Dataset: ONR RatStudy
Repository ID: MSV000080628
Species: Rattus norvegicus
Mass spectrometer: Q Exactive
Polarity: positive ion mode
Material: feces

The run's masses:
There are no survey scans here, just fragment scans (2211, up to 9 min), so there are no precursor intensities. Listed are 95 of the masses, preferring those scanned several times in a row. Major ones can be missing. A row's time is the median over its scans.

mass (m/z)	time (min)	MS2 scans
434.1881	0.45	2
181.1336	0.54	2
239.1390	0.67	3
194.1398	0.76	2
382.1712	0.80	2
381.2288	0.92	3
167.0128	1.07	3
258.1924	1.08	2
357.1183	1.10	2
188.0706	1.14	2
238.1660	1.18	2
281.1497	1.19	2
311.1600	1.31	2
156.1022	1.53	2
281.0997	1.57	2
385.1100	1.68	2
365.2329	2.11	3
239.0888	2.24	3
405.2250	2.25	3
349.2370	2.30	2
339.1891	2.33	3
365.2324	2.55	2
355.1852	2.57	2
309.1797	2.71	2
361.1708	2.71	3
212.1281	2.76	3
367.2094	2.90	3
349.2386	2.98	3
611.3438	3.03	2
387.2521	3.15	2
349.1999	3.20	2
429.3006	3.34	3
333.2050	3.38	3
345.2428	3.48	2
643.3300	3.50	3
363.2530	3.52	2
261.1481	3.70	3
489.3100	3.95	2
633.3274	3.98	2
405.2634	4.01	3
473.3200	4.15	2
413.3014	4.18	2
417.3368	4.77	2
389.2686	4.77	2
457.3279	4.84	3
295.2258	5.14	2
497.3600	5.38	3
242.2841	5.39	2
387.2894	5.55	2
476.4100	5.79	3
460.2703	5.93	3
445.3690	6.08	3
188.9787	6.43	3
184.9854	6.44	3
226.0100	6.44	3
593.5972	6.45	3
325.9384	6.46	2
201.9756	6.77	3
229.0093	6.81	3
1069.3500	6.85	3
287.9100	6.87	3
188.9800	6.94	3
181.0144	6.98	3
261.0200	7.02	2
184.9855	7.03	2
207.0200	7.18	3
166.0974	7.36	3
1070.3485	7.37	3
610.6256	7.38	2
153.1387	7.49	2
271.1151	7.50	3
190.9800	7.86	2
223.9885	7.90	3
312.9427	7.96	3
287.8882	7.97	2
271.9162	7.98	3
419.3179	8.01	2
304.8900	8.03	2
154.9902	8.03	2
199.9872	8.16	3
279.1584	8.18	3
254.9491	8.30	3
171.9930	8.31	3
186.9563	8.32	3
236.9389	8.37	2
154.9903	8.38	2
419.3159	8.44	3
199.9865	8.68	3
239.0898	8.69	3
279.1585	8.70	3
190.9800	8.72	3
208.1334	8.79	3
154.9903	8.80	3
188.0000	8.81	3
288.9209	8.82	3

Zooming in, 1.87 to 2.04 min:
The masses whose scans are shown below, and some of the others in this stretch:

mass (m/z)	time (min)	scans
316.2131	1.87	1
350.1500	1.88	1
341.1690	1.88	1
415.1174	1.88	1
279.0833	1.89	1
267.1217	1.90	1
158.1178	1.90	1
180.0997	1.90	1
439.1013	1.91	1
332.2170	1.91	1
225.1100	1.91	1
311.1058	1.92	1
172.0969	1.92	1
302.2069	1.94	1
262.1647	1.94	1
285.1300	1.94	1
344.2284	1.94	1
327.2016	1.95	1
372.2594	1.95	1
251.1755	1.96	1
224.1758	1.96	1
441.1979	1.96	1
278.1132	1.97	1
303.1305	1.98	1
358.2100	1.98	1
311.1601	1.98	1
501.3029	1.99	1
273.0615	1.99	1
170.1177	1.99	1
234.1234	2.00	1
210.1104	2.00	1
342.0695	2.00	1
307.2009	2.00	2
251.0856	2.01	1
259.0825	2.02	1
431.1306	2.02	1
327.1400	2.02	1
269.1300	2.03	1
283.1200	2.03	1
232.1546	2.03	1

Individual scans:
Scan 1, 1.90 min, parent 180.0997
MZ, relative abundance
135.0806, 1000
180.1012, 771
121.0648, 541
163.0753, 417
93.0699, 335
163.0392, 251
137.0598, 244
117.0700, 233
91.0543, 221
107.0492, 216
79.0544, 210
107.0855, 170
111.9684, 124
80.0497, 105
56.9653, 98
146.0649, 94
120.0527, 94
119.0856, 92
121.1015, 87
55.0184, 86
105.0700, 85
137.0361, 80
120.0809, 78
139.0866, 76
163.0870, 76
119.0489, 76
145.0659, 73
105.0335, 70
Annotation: By mass alone: 139.0866 C7H11N2O+, 55.0184 C3H3O+.

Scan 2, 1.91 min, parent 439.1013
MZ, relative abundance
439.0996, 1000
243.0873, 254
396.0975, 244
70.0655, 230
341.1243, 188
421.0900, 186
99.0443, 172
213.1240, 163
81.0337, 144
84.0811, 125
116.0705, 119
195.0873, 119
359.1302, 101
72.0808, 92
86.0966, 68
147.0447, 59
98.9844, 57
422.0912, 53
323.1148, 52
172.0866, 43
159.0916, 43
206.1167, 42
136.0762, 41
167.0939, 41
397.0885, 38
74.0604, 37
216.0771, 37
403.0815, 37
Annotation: Likely formula C17H19N4O8P ([M+H]+, ion C17H20N4O8P+). Class: Pteridines and derivatives.
Possible structures (probability):
- Cc1cc2nc3c(O)nc(=O)nc-3n(CC(O)C(O)C3COP(=O)(O)O3)c2cc1C as [M+H]+ (0.17)
- flavin mononucleotide, Cc1cc2nc3c(O)nc(=O)nc-3n(CC(O)C(O)C(O)COP(=O)(O)O)c2cc1C as [M+H-H2O]+ (0.04)
- other (0.79)
Fragment ions:
- m/z 439.0996 precursor
- m/z 421.0900 C17H18N4O7P+
- m/z 403.0815 C17H16N4O6P+
- m/z 397.0885 C15H18N4O7P+
- m/z 396.0975 C16H19N3O7P+
- m/z 341.1243 C17H17N4O4+
- m/z 323.1148 C15H20N2O4P+
- m/z 216.0771 C11H10N3O2+
- m/z 206.1167 C12H16NO2+
- m/z 172.0866 C10H10N3+
- m/z 159.0916 C10H11N2+
- m/z 147.0447 C9H7O2+
- m/z 136.0762 C8H10NO+
- m/z 116.0705 C5H10NO2+
- m/z 99.0443 C5H7O2+
- m/z 98.9844 H4O4P+
- m/z 86.0966 C5H12N+
- m/z 84.0811 C5H10N+
- m/z 81.0337 C5H5O+
- m/z 74.0604 C3H8NO+
- m/z 72.0808 C4H10N+
- m/z 70.0655 C4H8N+

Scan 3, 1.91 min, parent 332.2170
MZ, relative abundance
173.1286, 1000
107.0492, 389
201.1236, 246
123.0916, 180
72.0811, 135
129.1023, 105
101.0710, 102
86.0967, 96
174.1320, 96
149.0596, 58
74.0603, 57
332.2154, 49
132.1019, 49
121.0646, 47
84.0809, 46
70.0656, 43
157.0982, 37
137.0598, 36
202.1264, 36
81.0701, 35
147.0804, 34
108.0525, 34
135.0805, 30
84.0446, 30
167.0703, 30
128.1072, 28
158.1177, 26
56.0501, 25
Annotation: Likely formula C15H29N3O5 ([M+H]+, ion C15H30N3O5+).
Possible structures for C15H29N3O5 [M+H]+ (probability):
- Thr-Val-Leu, CC(C)CC(NC(=O)C(NC(=O)C(N)C(C)O)C(C)C)C(=O)O (0.21)
- Thr-Val-Ile, CCC(C)C(NC(=O)C(NC(=O)C(N)C(C)O)C(C)C)C(=O)O (0.09)
- other (0.70)
Fragment ions:
- m/z 332.2154 precursor
- m/z 201.1236 C9H17N2O3+
- m/z 173.1286 C8H17N2O2+
- m/z 149.0596 C9H9O2+
- m/z 132.1019 C6H14NO2+
- m/z 129.1023 C6H13N2O+
- m/z 123.0916 C7H11N2+
- m/z 121.0646 C8H9O+
- m/z 107.0492 C7H7O+
- m/z 101.0710 C4H9N2O+
- m/z 86.0967 C5H12N+
- m/z 84.0809 C5H10N+
- m/z 74.0603 C3H8NO+
- m/z 72.0811 C4H10N+
- m/z 70.0656 C4H8N+

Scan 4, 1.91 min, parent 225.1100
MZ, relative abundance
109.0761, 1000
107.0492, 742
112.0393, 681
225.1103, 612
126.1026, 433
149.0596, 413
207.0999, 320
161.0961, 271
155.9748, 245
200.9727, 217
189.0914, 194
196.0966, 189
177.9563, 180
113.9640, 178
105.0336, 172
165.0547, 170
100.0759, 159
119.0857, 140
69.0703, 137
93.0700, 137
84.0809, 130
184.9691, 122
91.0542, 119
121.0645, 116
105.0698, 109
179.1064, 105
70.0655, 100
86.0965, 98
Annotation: Mass differences fit H2O to 207.0999. By mass alone: 109.0761 C6H9N2+, 100.0759 C5H10NO+, 86.0965 C5H12N+, 84.0809 C5H10N+, 70.0655 C4H8N+, 69.0703 C5H9+.

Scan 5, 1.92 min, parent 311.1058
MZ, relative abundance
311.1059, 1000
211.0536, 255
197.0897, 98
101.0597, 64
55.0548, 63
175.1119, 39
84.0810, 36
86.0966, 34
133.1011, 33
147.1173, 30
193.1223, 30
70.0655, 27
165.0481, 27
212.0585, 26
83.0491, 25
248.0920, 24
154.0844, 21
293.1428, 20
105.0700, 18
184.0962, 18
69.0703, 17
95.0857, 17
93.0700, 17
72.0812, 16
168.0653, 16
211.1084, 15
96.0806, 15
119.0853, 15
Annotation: Mass differences fit C6H10O4 to 165.0481. By mass alone: 147.1173 C11H15+, 133.1011 C10H13+, 119.0853 C9H11+, 105.0700 C8H9+, 96.0806 C6H10N+, 95.0857 C7H11+, 93.0700 C7H9+, 86.0966 C5H12N+, 84.0810 C5H10N+, 72.0812 C4H10N+, 70.0655 C4H8N+, 69.0703 C5H9+, 55.0548 C4H7+.

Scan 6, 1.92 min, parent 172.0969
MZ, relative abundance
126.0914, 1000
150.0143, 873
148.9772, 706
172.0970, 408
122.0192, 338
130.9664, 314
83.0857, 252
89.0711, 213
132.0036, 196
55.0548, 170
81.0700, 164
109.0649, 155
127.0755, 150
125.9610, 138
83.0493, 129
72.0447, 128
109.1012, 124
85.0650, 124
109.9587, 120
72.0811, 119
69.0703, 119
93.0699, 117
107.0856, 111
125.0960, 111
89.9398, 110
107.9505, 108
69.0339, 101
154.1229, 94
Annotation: Likely formula C8H13NO3 ([M+H]+, ion C8H14NO3+).

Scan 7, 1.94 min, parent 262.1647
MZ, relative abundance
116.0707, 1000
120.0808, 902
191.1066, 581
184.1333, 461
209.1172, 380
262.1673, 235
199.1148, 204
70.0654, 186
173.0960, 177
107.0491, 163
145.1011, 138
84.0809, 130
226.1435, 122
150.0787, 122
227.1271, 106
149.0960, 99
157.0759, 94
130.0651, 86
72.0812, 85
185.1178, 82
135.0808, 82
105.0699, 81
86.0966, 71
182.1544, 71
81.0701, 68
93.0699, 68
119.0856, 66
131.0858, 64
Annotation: Likely formula C12H23NO5 ([M+H]+, ion C12H24NO5+).
Fragment ions:
- m/z 262.1673 precursor
- m/z 227.1271 C12H19O4+
- m/z 226.1435 C12H20NO3+
- m/z 209.1172 C12H17O3+
- m/z 191.1066 C12H15O2+
- m/z 185.1178 C10H17O3+
- m/z 184.1333 C10H18NO2+
- m/z 182.1544 C11H20NO+
- m/z 173.0960 C12H13O+
- m/z 149.0960 C10H13O+
- m/z 145.1011 C11H13+
- m/z 135.0808 C9H11O+
- m/z 131.0858 C10H11+
- m/z 130.0651 C9H8N+
- m/z 120.0808 C8H10N+
- m/z 119.0856 C9H11+
- m/z 116.0707 C5H10NO2+
- m/z 107.0491 C7H7O+
- m/z 105.0699 C8H9+
- m/z 93.0699 C7H9+
- m/z 86.0966 C5H12N+
- m/z 84.0809 C5H10N+
- m/z 81.0701 C6H9+
- m/z 72.0812 C4H10N+
- m/z 70.0654 C4H8N+

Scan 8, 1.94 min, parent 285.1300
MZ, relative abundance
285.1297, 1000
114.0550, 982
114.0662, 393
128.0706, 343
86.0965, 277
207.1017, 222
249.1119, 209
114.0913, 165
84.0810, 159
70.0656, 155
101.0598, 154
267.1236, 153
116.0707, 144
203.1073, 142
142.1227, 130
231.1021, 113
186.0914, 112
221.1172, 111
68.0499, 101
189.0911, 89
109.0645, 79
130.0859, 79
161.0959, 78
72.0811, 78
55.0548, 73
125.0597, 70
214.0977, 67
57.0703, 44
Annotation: By mass alone: 116.0707 C5H10NO2+, 101.0598 C5H9O2+, 84.0810 C5H10N+, 72.0811 C4H10N+, 70.0656 C4H8N+, 68.0499 C4H6N+, 55.0548 C4H7+. Often a marker: 84.0810 (lysine or pipecolate immonium), 70.0656 (proline immonium); isomers are possible.

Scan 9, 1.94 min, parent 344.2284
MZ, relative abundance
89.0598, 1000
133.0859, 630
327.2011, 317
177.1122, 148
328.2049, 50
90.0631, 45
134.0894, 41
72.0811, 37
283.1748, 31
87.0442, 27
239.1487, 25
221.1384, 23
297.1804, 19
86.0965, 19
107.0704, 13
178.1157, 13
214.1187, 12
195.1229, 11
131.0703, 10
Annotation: [M+NH4]+ of C14H30O8; best candidate, uncertain: heptaethylene glycol, OCCOCCOCCOCCOCCOCCOCCO. Class: Organooxygen compounds.
Possible structures for C14H30O8 [M+NH4]+ (probability):
- heptaethylene glycol, OCCOCCOCCOCCOCCOCCOCCO (0.70)
- other (0.30)
Fragment ions:
- m/z 327.2011 C14H31O8+
- m/z 177.1122 C8H17O4+
- m/z 133.0859 C6H13O3+
- m/z 89.0598 C4H9O2+

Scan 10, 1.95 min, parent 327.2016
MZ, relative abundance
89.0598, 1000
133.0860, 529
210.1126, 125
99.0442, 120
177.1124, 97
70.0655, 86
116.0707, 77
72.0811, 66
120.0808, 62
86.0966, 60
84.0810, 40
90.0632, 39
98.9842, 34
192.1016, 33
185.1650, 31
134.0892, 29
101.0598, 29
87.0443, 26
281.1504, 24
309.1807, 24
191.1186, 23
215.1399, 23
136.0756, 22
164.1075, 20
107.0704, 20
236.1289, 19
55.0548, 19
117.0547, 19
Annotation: Comes out with scan 9, and the two masses fit one molecule, C14H30O8, as [M+NH4]+ there and [M+H]+ here. heptaethylene glycol, OCCOCCOCCOCCOCCOCCOCCO; C14H30O8, [M+H]+. No standard was run. Class: Organooxygen compounds. This scan alone may not settle the call.
Possible structures for C14H30O8 [M+H]+ (probability):
- heptaethylene glycol, OCCOCCOCCOCCOCCOCCOCCO (0.92)
- other (0.08)
Fragment ions:
- m/z 177.1124 C8H17O4+ (*CCOCCOCCOCCO)
- m/z 133.0860 C6H13O3+ (*CCOCCOCCO)
- m/z 99.0442 C5H7O2+
- m/z 89.0598 C4H9O2+ (*CCOCCO)

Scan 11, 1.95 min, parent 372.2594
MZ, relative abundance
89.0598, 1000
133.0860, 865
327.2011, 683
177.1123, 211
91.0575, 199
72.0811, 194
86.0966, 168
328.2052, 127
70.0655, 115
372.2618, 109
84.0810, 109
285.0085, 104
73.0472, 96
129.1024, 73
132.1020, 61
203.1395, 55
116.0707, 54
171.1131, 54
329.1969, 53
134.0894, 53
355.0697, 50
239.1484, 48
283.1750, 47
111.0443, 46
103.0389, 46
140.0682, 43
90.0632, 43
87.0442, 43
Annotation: Likely formula C16H34O8 ([M+NH4]+, ion C16H38NO8+). Class: Organooxygen compounds.
Fragment ions:
- m/z 372.2618 precursor
- m/z 327.2011 C14H31O8+
- m/z 283.1750 C12H27O7+
- m/z 239.1484 C10H23O6+
- m/z 177.1123 C8H17O4+
- m/z 133.0860 C6H13O3+
- m/z 111.0443 C6H7O2+
- m/z 103.0389 C4H7O3+
- m/z 89.0598 C4H9O2+
- m/z 87.0442 C4H7O2+

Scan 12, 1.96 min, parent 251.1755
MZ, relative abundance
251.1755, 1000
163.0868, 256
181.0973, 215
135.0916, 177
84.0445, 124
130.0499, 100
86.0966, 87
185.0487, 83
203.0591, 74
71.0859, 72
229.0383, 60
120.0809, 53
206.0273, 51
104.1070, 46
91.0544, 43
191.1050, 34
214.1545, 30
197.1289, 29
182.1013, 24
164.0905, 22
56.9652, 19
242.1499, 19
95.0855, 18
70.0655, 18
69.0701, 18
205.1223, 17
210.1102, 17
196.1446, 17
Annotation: Likely formula C14H22N2O2 ([M+H]+, ion C14H23N2O2+).
Fragment ions:
- m/z 251.1755 precursor
- m/z 205.1223 C13H17O2+
- m/z 197.1289 C10H17N2O2+
- m/z 181.0973 C9H13N2O2+
- m/z 163.0868 C9H11N2O+
- m/z 135.0916 C8H11N2+
- m/z 120.0809 C8H10N+
- m/z 104.1070 C5H14NO+
- m/z 95.0855 C7H11+
- m/z 91.0544 C7H7+
- m/z 86.0966 C5H12N+
- m/z 84.0445 C4H6NO+
- m/z 71.0859 C5H11+
- m/z 70.0655 C4H8N+
- m/z 69.0701 C5H9+

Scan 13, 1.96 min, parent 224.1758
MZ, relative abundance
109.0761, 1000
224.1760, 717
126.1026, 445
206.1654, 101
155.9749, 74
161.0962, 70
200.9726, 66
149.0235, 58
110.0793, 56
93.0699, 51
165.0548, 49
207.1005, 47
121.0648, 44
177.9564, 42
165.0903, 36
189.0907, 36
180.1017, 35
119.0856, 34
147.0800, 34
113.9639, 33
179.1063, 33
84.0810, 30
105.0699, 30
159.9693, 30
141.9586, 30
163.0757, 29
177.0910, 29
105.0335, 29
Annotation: Likely formula C12H21N3O ([M+H]+, ion C12H22N3O+).
Fragment ions:
- m/z 224.1760 precursor
- m/z 206.1654 C12H20N3+
- m/z 126.1026 C6H12N3+
- m/z 121.0648 C8H9O+
- m/z 109.0761 C6H9N2+
- m/z 93.0699 C7H9+

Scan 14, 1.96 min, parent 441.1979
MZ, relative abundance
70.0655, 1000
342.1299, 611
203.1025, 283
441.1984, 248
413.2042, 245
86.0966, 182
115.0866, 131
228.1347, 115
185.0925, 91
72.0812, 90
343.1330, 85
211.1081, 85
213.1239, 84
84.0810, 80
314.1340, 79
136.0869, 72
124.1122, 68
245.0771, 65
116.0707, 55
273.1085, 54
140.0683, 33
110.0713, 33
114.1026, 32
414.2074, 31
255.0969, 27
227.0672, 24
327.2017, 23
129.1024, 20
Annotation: Mass differences fit CO to 413.2042. By mass alone: 136.0869 C7H10N3+, 124.1122 C8H14N+, 116.0707 C5H10NO2+, 115.0866 C5H11N2O+, 86.0966 C5H12N+, 84.0810 C5H10N+, 72.0812 C4H10N+, 70.0655 C4H8N+. Often a marker: 86.0966 (leucine or isoleucine immonium), 70.0655 (proline immonium); isomers are possible. Formula candidates: C19H29N4O8+ 0.23.

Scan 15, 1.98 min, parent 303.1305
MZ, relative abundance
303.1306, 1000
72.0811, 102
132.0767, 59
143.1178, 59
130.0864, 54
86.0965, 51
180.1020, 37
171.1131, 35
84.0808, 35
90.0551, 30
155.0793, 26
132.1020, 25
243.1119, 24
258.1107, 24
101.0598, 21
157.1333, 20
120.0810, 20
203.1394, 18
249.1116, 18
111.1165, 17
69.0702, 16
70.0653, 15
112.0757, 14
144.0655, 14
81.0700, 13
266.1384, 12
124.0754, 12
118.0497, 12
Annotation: By mass alone: 144.0655 C6H10NO3+, 132.1020 C6H14NO2+, 130.0864 C6H12NO2+, 120.0810 C8H10N+, 118.0497 C4H8NO3+, 111.1165 C8H15+, 101.0598 C5H9O2+, 90.0551 C3H8NO2+, 86.0965 C5H12N+, 84.0808 C5H10N+, 81.0700 C6H9+, 72.0811 C4H10N+, 70.0653 C4H8N+, 69.0702 C5H9+. Often a marker: 120.0810 (phenylalanine immonium), 86.0965 (leucine or isoleucine immonium), 84.0808 (lysine or pipecolate immonium); isomers are possible.

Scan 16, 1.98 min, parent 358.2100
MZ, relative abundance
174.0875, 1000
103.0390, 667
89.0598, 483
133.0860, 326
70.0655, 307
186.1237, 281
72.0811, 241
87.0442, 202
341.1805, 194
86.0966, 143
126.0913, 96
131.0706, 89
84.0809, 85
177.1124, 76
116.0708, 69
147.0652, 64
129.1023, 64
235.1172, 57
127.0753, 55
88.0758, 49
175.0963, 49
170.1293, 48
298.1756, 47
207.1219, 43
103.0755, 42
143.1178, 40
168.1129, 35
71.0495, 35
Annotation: By mass alone: 133.0860 C6H13O3+, 131.0706 C6H11O3+, 129.1023 C6H13N2O+, 116.0708 C5H10NO2+, 103.0390 C4H7O3+, 89.0598 C4H9O2+, 87.0442 C4H7O2+, 86.0966 C5H12N+, 84.0809 C5H10N+, 72.0811 C4H10N+, 70.0655 C4H8N+. Often a marker: 133.0860 (polyethylene glycol unit), 89.0598 (polyethylene glycol unit), 70.0655 (proline immonium); isomers are possible. Formula candidates: C15H28N5O5+ 0.40.

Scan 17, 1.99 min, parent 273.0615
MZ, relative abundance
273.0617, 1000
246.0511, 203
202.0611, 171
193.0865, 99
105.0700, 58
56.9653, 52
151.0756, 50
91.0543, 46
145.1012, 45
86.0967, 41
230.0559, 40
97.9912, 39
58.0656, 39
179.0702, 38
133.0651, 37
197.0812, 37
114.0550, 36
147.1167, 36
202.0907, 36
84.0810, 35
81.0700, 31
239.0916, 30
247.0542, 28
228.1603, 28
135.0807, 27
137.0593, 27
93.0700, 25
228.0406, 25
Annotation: Ion formula probably C12H9N4O4+. This scan alone may not settle the call.

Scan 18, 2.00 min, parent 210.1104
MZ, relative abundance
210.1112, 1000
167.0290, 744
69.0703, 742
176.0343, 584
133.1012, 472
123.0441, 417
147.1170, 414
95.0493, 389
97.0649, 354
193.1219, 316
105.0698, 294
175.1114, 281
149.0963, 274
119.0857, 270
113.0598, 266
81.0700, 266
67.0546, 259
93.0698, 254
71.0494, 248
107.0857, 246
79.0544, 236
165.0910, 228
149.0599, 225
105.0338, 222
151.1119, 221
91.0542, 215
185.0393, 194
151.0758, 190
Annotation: Ion formula probably C9H17NNaO3+. Another ion of the same compound would help confirm this.
Fragment ions:
- m/z 210.1112 precursor
- m/z 151.0758 C9H11O2+
- m/z 123.0441 C7H7O2+
- m/z 119.0857 C9H11+
- m/z 113.0598 C6H9O2+
- m/z 107.0857 C8H11+
- m/z 105.0698 C8H9+
- m/z 105.0338 C7H5O+
- m/z 97.0649 C6H9O+
- m/z 95.0493 C6H7O+
- m/z 93.0698 C7H9+
- m/z 91.0542 C7H7+
- m/z 81.0700 C6H9+
- m/z 79.0544 C6H7+
- m/z 71.0494 C4H7O+
- m/z 69.0703 C5H9+
- m/z 67.0546 C5H7+

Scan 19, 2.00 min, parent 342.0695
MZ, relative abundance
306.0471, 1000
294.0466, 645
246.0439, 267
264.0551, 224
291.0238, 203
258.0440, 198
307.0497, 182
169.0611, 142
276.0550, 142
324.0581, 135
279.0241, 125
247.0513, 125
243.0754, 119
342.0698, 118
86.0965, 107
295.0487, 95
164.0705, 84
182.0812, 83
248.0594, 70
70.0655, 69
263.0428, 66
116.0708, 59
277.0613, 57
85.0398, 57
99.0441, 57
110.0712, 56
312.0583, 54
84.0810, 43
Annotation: Mass differences fit H2O to 324.0581. By mass alone: 116.0708 C5H10NO2+, 110.0712 C5H8N3+, 99.0441 C5H7O2+, 86.0965 C5H12N+, 85.0398 C3H5N2O+, 70.0655 C4H8N+.

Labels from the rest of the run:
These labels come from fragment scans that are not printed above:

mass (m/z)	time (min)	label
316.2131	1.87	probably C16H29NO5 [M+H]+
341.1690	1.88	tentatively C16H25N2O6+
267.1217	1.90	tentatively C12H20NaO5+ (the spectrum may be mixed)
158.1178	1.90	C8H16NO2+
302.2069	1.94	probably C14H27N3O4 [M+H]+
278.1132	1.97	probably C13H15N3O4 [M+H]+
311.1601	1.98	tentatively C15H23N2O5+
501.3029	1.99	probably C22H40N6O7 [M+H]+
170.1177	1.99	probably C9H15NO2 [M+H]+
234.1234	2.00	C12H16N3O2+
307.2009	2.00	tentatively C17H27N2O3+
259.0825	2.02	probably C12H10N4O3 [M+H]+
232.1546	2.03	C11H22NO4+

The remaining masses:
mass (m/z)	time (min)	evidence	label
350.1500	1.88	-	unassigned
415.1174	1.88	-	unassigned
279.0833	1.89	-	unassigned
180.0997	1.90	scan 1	unassigned
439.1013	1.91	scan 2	probably C17H19N4O8P [M+H]+
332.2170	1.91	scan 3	probably C15H29N3O5 [M+H]+
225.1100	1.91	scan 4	unassigned
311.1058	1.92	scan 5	unassigned
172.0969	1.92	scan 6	probably C8H13NO3 [M+H]+
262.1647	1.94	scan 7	probably C12H23NO5 [M+H]+
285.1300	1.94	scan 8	unassigned
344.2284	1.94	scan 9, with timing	probably [M+NH4]+ of the molecule that gives 327.2016 (likely heptaethylene glycol), usually a lab contaminant
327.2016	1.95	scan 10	likely heptaethylene glycol, C14H30O8 [M+H]+, usually a lab contaminant
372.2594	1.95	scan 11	probably C16H34O8 [M+NH4]+
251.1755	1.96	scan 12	probably C14H22N2O2 [M+H]+
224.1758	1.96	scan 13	probably C12H21N3O [M+H]+
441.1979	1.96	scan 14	unassigned
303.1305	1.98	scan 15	unassigned
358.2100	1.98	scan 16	unassigned
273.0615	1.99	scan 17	tentatively C12H9N4O4+
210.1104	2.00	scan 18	tentatively C9H17NNaO3+
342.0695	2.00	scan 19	unassigned
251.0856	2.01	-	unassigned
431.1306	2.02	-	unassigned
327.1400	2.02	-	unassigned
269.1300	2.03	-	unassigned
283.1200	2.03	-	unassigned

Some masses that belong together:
- At 1.95 min, 2 masses probably come from one molecule, likely heptaethylene glycol (C14H30O8), usually a lab contaminant: 327.2016 [M+H]+ and 344.2284 [M+NH4]+.